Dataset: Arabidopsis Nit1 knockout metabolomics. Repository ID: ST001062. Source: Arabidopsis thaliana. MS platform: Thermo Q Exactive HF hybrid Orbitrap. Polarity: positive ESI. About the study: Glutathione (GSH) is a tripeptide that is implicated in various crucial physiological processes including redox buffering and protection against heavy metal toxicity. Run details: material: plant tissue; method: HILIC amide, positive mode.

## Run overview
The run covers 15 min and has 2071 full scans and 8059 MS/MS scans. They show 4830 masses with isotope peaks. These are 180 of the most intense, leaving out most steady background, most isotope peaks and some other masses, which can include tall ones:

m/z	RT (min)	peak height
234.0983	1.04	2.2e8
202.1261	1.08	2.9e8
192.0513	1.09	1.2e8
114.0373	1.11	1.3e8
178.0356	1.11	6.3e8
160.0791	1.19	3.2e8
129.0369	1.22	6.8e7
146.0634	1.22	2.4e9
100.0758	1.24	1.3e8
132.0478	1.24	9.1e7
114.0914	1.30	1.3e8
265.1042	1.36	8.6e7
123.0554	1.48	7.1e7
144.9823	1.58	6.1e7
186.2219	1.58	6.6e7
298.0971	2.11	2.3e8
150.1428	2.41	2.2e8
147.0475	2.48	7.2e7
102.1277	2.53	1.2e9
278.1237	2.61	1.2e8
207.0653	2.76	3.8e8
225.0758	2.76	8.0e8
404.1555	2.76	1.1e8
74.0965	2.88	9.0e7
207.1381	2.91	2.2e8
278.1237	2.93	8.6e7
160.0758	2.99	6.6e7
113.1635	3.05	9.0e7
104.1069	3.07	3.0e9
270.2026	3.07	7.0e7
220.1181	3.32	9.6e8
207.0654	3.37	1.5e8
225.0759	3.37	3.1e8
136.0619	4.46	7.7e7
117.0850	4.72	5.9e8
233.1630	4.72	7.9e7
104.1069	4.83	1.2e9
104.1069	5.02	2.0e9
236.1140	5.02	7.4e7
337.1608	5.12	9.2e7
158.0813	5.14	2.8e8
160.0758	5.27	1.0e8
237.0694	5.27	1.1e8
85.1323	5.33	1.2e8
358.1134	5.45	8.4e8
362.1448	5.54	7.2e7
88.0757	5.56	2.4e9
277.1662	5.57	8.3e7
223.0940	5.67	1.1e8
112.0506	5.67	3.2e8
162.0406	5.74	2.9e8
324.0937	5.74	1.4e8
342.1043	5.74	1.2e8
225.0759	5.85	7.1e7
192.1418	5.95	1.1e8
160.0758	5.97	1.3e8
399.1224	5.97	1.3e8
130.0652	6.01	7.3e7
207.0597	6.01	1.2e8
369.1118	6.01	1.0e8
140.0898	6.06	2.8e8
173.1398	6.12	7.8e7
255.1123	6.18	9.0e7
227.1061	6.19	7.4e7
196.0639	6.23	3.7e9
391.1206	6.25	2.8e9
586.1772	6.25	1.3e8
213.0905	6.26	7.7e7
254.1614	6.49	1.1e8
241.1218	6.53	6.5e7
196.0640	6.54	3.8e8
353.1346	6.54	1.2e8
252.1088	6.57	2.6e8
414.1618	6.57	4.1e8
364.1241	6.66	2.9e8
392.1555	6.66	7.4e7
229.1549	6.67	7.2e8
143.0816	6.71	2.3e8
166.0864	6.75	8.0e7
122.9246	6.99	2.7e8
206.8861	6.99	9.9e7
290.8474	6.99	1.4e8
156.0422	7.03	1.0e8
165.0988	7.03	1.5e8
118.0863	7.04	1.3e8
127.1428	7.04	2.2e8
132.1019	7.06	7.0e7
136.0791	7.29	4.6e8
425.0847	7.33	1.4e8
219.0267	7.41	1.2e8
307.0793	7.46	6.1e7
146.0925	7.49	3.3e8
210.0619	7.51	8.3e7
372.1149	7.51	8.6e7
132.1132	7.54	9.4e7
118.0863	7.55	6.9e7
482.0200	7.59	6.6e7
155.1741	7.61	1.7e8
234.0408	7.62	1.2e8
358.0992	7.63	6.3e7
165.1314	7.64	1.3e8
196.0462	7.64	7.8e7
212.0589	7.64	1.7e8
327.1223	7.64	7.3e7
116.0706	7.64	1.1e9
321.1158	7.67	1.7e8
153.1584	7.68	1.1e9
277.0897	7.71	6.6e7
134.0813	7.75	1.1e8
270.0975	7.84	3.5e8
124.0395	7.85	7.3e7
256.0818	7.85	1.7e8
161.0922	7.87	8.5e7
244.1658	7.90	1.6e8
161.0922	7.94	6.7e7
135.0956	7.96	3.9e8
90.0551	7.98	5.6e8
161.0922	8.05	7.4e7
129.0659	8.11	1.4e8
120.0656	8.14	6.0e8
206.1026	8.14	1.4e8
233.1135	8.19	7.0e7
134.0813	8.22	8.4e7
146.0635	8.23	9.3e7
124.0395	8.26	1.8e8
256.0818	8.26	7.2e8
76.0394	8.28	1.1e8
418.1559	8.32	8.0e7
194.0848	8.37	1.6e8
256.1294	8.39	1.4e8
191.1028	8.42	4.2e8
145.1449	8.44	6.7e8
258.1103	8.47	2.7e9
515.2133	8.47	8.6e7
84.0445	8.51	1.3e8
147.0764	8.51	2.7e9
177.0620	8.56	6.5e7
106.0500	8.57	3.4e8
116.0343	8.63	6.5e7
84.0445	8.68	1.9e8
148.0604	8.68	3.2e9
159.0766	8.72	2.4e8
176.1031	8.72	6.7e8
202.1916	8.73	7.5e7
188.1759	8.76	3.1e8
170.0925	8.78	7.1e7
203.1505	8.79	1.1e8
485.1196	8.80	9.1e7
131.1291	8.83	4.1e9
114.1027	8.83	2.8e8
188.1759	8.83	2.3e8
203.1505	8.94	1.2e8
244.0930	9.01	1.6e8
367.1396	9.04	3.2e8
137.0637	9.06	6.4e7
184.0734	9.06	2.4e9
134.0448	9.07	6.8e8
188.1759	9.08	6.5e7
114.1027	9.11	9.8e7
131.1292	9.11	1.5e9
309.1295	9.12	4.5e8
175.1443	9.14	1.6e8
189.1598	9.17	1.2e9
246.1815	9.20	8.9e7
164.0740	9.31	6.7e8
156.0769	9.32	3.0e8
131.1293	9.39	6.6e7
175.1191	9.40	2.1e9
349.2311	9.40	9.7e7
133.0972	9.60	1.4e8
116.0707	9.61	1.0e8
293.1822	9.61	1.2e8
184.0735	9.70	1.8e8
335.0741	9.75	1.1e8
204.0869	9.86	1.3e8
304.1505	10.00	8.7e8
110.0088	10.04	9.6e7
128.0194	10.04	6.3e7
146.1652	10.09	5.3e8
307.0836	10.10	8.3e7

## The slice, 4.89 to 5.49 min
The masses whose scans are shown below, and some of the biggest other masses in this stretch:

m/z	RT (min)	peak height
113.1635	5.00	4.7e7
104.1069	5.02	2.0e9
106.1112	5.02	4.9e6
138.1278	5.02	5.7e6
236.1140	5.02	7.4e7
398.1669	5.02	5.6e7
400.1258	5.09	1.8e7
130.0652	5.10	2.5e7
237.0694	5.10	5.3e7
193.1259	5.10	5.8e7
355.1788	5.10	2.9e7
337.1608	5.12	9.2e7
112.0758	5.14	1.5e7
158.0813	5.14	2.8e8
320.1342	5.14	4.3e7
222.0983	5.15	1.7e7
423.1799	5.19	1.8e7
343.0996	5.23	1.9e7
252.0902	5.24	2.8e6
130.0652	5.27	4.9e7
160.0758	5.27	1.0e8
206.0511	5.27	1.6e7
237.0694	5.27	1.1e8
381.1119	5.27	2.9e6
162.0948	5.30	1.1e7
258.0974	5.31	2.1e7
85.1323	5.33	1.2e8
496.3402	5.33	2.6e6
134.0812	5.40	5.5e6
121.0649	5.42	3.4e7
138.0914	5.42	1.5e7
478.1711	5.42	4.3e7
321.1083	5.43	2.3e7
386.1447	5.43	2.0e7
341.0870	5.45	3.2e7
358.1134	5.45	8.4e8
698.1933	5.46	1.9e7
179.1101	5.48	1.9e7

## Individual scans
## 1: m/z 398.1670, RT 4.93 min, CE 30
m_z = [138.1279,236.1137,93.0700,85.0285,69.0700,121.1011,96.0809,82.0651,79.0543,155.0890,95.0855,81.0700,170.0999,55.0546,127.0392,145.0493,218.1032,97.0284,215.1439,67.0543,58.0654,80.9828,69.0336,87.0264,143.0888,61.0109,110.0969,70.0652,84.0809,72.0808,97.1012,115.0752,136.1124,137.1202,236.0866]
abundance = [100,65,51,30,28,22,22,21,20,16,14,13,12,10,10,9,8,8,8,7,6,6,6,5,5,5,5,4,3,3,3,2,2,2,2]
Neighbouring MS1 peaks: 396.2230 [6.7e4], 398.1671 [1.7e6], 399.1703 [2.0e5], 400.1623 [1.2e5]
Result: Tentatively 8-methylthiooctylglucosinolate, CSCCCCCCCCC(=NO)SC1OC(CO)C(O)C(O)C1O or a related isomer (C16H31NO6S2, [M+H]+). Confidence 0.63. Class: Organooxygen compounds.
Possible structures for C16H31NO6S2 [M+H]+ (probability): 8-methylthiooctylglucosinolate, CSCCCCCCCCC(=NO)SC1OC(CO)C(O)C(O)C1O: 0.32; something else: 0.68
Peaks: 236.1137 C10H22NOS2+; 218.1032 C10H20NS2+; 215.1439 C15H19O+; 170.0999 C9H16NS+; 155.0890 C9H15S+; 145.0493 C6H9O4+; 143.0888 C8H15S+; 138.1279 C9H16N+; 127.0392 C6H7O3+; 121.1011 C9H13+; 110.0969 C7H12N+; 97.0284 C5H5O2+; 96.0809 C6H10N+; 95.0855 C7H11+; 93.0700 C7H9+; 87.0264 C4H7S+; 85.0285 C4H5O2+; 82.0651 C5H8N+; 81.0700 C6H9+; 79.0543 C6H7+; 70.0652 C4H8N+; 69.0700 C5H9+; 69.0336 C4H5O+; 67.0543 C5H7+; 61.0109 C2H5S+; 58.0654 C3H8N+; 55.0546 C4H7+

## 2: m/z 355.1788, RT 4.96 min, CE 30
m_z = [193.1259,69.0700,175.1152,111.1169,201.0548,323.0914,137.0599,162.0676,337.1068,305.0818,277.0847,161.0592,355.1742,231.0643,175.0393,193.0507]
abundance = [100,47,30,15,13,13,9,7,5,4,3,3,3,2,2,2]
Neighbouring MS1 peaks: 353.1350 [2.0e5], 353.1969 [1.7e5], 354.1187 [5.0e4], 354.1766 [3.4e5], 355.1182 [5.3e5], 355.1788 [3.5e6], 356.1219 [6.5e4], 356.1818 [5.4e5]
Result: Tentative composition C14H28NO9+. The selected precursor is its M+1 isotope peak.

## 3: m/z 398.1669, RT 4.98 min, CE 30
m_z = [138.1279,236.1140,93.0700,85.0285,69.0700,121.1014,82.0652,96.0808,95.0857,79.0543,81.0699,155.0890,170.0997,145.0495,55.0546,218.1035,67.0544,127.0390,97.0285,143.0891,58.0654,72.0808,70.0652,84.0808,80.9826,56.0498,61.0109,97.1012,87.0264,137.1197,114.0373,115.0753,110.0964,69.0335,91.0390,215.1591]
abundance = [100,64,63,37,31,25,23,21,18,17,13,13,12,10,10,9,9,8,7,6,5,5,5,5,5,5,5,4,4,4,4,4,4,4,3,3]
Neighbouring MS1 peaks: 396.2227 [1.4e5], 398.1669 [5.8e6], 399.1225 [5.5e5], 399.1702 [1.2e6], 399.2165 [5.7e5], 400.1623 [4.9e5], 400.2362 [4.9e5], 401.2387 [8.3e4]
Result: Tentatively 8-methylthiooctylglucosinolate, CSCCCCCCCCC(=NO)SC1OC(CO)C(O)C(O)C1O or a related isomer (C16H31NO6S2, [M+H]+). Confidence 0.63. Class: Organooxygen compounds.
Possible structures for C16H31NO6S2 [M+H]+ (probability): 8-methylthiooctylglucosinolate, CSCCCCCCCCC(=NO)SC1OC(CO)C(O)C(O)C1O: 0.32; something else: 0.68
Peaks: 236.1140 C10H22NOS2+; 218.1035 C10H20NS2+; 170.0997 C9H16NS+; 155.0890 C9H15S+; 145.0495 C6H9O4+; 143.0891 C8H15S+; 138.1279 C9H16N+; 127.0390 C6H7O3+; 121.1014 C9H13+; 115.0753 C6H11O2+; 114.0373 C5H8NS+; 110.0964 C7H12N+; 97.1012 C7H13+; 97.0285 C5H5O2+; 96.0808 C6H10N+; 95.0857 C7H11+; 93.0700 C7H9+; 87.0264 C4H7S+; 85.0285 C4H5O2+; 84.0808 C5H10N+; 82.0652 C5H8N+; 81.0699 C6H9+; 79.0543 C6H7+; 72.0808 C4H10N+; 70.0652 C4H8N+; 69.0700 C5H9+; 67.0544 C5H7+; 61.0109 C2H5S+; 58.0654 C3H8N+; 56.0498 C3H6N+; 55.0546 C4H7+

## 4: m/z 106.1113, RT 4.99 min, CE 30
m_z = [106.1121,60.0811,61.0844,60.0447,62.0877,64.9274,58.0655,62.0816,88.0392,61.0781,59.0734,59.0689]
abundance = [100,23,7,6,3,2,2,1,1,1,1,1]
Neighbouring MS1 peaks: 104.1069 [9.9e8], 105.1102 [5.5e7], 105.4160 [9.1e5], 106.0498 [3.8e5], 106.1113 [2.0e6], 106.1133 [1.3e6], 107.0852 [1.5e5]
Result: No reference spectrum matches. No confident formula. By mass alone: 60.0811 C3H10N+.

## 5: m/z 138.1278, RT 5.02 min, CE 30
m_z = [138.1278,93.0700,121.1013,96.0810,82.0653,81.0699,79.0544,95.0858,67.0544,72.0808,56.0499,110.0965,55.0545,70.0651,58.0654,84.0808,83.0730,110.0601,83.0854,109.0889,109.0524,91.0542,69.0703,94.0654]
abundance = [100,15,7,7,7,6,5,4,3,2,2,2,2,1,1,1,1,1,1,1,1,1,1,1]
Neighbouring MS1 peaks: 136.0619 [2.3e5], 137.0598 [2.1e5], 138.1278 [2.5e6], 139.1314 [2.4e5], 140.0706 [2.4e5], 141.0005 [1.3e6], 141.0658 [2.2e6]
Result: Appears at about the same time as scan 1, whose fragments include this mass, so it may be a piece broken off in the ion source. Without that clue: Ion formula C9H16N+; adduct and structure open. Confidence 0.98.
Peaks: 138.1278 C9H16N+ precursor; 121.1013 C9H13+; 110.0965 C7H12N+; 96.0810 C6H10N+; 95.0858 C7H11+; 93.0700 C7H9+; 84.0808 C5H10N+; 83.0854 C6H11+; 82.0653 C5H8N+; 81.0699 C6H9+; 79.0544 C6H7+; 72.0808 C4H10N+; 70.0651 C4H8N+; 67.0544 C5H7+; 58.0654 C3H8N+; 56.0499 C3H6N+; 55.0545 C4H7+

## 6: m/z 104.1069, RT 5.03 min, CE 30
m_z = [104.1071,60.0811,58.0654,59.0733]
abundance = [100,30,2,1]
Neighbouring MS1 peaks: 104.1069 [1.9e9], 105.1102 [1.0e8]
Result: Best structure, with high confidence: Choline, C[N+](C)(C)CCO (C5H14NO, [M]+). Confidence 0.93. Class: Organonitrogen compounds.
Possible structures for C5H14NO [M]+ (probability): Choline, C[N+](C)(C)CCO: 0.93; something else: 0.07
Peaks: 104.1071 C5H14NO+ precursor; 60.0811 C3H10N+ protonated trimethylamine; 58.0654 C3H8N+ dimethyliminium

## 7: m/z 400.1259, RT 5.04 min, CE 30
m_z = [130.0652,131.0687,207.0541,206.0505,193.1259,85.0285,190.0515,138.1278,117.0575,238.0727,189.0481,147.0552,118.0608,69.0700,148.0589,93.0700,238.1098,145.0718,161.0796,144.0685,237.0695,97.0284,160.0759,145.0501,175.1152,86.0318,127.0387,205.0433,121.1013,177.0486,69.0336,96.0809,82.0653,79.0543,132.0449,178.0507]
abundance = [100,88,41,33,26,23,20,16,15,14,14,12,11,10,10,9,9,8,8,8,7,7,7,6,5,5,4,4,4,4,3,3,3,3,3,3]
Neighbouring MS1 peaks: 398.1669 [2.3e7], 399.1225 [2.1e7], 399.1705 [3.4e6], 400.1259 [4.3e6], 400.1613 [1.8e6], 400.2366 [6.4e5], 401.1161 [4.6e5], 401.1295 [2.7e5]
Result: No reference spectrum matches. No confident formula. Neutral losses: C6H10O5 to 238.0727. By mass alone: 145.0501 C6H9O4+, 138.1278 C9H16N+, 130.0652 C9H8N+, 97.0284 C5H5O2+, 93.0700 C7H9+, 85.0285 C4H5O2+, 69.0700 C5H9+. Possible markers: 130.0652 (indole methylene).

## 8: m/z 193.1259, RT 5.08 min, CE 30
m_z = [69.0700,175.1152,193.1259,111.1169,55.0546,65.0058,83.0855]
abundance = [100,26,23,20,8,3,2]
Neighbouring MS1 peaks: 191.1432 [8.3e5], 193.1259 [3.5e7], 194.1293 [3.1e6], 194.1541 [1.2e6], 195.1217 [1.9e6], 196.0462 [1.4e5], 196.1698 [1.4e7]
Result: Ion formula C9H21O2S+; adduct and structure open. Confidence 0.97.
Peaks: 193.1259 C9H21O2S+ precursor; 175.1152 C9H19OS+; 111.1169 C8H15+; 69.0700 C5H9+; 55.0546 C4H7+

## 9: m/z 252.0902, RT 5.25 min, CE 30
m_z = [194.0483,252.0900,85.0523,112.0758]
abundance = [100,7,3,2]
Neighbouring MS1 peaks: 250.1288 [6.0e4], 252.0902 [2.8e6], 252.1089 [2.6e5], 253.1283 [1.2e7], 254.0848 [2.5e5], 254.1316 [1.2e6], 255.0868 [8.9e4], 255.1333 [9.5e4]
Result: Tentative composition C9H18NO5S+. Confidence 0.52.
Possible structures for C9H17NO5S [M+H]+ (probability): CC(=O)CC1COCCN1CCS(=O)(=O)O (in silico): 0.12; something else: 0.88
Peaks: 252.0900 C9H18NO5S+ precursor; 194.0483 C6H12NO4S+

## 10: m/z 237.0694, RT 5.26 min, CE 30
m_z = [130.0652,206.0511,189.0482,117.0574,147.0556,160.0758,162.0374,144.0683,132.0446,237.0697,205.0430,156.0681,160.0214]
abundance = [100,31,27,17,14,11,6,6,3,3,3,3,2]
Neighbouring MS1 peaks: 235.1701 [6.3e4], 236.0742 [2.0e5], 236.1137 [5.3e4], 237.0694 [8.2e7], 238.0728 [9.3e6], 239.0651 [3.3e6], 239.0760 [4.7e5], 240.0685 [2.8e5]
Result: Ion formula C11H13N2O2S+; adduct and structure open. Confidence 0.99. Class: Indoles and derivatives.
Peaks: 237.0697 C11H13N2O2S+ precursor; 206.0511 C10H10N2OS+•; 189.0482 C10H9N2S+; 162.0374 C9H8NS+; 160.0758 C10H10NO+; 147.0556 C8H7N2O+; 130.0652 C9H8N+; 117.0574 C8H7N+•

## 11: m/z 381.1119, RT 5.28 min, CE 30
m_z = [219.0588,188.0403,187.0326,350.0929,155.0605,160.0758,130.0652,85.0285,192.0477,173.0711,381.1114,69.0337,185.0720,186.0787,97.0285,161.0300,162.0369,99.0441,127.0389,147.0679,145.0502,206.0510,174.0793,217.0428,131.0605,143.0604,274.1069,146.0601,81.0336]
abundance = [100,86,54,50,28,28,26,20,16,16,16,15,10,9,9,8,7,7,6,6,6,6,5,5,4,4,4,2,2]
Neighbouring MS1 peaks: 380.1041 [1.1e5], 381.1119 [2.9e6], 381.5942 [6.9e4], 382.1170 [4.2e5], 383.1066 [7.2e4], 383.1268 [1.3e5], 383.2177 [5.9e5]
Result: Tentative composition C17H21N2O6S+. Confidence 0.77.
Possible structures for C17H22N2O7S [M+H-H2O]+ (probability): COn1cc(CC(=NO)SC2OC(CO)C(O)C(O)C2O)c2ccccc21 (in silico): 0.19; something else: 0.81
Peaks: 381.1114 C17H21N2O6S+ precursor; 350.0929 C16H18N2O5S+•; 219.0588 C11H11N2OS+; 217.0428 C11H9N2OS+; 192.0477 C10H10NOS+; 188.0403 C10H8N2S+•; 187.0326 C10H7N2S+; 185.0720 C11H9N2O+; 173.0711 C10H9N2O+; 162.0369 C9H8NS+; 160.0758 C10H10NO+; 155.0605 C10H7N2+; 145.0502 C6H9O4+; 143.0604 C9H7N2+; 131.0605 C8H7N2+; 130.0652 C9H8N+; 127.0389 C6H7O3+; 99.0441 C5H7O2+; 97.0285 C5H5O2+; 85.0285 C4H5O2+; 69.0337 C4H5O+

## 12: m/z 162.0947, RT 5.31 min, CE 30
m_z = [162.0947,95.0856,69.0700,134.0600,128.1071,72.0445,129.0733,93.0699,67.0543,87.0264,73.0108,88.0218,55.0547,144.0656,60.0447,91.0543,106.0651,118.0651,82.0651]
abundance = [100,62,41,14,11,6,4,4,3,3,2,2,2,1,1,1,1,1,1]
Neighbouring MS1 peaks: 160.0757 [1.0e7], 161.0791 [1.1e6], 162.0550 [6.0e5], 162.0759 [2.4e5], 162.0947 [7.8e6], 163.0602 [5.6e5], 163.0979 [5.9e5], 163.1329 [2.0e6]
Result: Likely formula C7H15NOS ([M+H]+, ion C7H16NOS+). Confidence 0.83.
Peaks: 162.0947 C7H16NOS+ precursor; 128.1071 C7H14NO+; 95.0856 C7H11+; 93.0699 C7H9+; 87.0264 C4H7S+; 72.0445 C3H6NO+; 69.0700 C5H9+; 67.0543 C5H7+

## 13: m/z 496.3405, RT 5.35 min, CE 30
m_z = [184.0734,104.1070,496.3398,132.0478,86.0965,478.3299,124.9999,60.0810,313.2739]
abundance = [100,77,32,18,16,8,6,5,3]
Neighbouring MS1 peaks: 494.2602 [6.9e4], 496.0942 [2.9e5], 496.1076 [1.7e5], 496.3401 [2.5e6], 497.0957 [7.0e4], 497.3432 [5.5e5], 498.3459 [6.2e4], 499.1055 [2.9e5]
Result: Level 3: LPC 16:0 | C24H50NO7P | [M+H]+.
Peaks: 496.3398 C24H51NO7P+ precursor; 478.3299 C24H49NO6P+; 184.0734 C5H15NO4P+; 124.9999 C2H6O4P+; 104.1070 C5H14NO+; 86.0965 C5H12N+; 60.0810 C3H10N+

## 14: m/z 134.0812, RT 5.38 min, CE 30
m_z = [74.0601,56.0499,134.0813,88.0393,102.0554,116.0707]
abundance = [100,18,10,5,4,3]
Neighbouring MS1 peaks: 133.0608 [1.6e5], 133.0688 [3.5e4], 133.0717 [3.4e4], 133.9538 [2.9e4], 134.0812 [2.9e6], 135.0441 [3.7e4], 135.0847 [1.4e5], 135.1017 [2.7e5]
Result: Likely formula C5H11NO3 ([M+H]+, ion C5H12NO3+). Confidence 0.98. Class: Carboxylic acids and derivatives.
Possible structures for C5H11NO3 [M+H]+ (probability): methyl (2S)-2-amino-4-hydroxybutanoate, COC(=O)C(N)CCO (in silico): 0.13; methyl (2S,3S)-2-amino-3-hydroxybutanoate, COC(=O)C(N)C(C)O: 0.05; something else: 0.82
Peaks: 134.0813 C5H12NO3+ precursor; 88.0393 C3H6NO2+; 74.0601 C3H8NO+; 56.0499 C3H6N+

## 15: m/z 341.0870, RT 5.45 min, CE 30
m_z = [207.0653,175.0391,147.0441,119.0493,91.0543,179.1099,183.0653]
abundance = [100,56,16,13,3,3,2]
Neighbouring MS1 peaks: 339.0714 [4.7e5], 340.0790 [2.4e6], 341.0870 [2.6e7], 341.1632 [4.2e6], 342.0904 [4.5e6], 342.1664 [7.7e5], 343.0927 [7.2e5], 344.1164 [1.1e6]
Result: [M+H]+ of Sinapoyl malate (C15H16O9); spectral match. COc1cc(C=CC(=O)OC(CC(=O)O)C(=O)O)cc(OC)c1O. Compound class: Cinnamic acids and derivatives.
Peaks: 207.0653 C11H11O4+ (*C(=O)C=Cc1cc(OC)c(O)c(OC)c1); 175.0391 C10H7O3+; 147.0441 C9H7O2+ coumaroyl acylium; 119.0493 C8H7O+; 91.0543 C7H7+ benzyl/tropylium

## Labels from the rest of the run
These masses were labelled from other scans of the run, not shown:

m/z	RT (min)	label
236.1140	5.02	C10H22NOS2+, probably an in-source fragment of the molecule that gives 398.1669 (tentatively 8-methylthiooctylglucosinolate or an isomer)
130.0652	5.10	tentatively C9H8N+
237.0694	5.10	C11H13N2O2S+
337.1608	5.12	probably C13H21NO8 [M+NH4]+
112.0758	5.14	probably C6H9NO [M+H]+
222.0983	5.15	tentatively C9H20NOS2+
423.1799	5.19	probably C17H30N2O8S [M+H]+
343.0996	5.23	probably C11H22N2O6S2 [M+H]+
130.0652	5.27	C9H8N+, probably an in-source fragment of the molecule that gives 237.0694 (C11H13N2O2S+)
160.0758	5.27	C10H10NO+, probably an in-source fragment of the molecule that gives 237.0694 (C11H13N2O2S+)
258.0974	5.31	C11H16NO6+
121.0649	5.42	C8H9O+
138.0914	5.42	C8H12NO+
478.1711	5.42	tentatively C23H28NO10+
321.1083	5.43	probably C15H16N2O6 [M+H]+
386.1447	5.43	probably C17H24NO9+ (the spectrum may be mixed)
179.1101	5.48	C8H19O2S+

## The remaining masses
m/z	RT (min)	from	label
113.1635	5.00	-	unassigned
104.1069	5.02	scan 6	Choline, C5H14NO [M]+
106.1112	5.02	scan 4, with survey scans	probably an isotope peak of 104.1069
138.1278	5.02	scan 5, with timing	C9H16N+, probably an in-source fragment of the molecule that gives 398.1669 (tentatively 8-methylthiooctylglucosinolate or an isomer)
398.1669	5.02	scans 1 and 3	tentatively 8-methylthiooctylglucosinolate or an isomer, C16H31NO6S2 [M+H]+
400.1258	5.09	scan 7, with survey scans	probably an isotope peak of 399.1224
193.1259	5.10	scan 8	C9H21O2S+
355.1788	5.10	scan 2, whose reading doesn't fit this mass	unassigned
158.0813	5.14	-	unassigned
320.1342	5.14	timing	probably [M+H]+ of the molecule that gives 337.1608 (C13H21NO8)
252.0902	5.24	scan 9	tentatively C9H18NO5S+
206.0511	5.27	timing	probably an in-source fragment of the molecule that gives 237.0694 (C11H13N2O2S+)
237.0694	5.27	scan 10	C11H13N2O2S+
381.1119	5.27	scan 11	tentatively C17H21N2O6S+
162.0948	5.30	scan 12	probably C7H15NOS [M+H]+
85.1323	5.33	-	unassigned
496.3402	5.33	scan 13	LPC 16:0, C24H50NO7P [M+H]+
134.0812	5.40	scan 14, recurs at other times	probably C5H11NO3 [M+H]+ (perhaps background, or a peak's tail)
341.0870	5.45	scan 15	putatively Sinapoyl malate, C15H16O9 [M+H]+
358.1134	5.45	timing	probably [M+NH4]+ of the molecule that gives 341.0870 (putatively Sinapoyl malate)
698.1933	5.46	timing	probably [2M+NH4]+ of the molecule that gives 341.0870 (putatively Sinapoyl malate)

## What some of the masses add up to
- At 5.02 min, 3 masses probably come from one molecule, tentatively 8-methylthiooctylglucosinolate or an isomer (C16H31NO6S2): 398.1669 [M+H]+, 138.1278 fragment and 236.1140 fragment.
- At 5.12 min, 2 masses probably come from one molecule, C13H21NO8: 337.1608 [M+NH4]+ and 320.1342 [M+H]+.
- At 5.45 min, 3 masses probably come from one molecule, putatively Sinapoyl malate (C15H16O9): 341.0870 [M+H]+, 358.1134 [M+NH4]+ and 698.1933 [2M+NH4]+.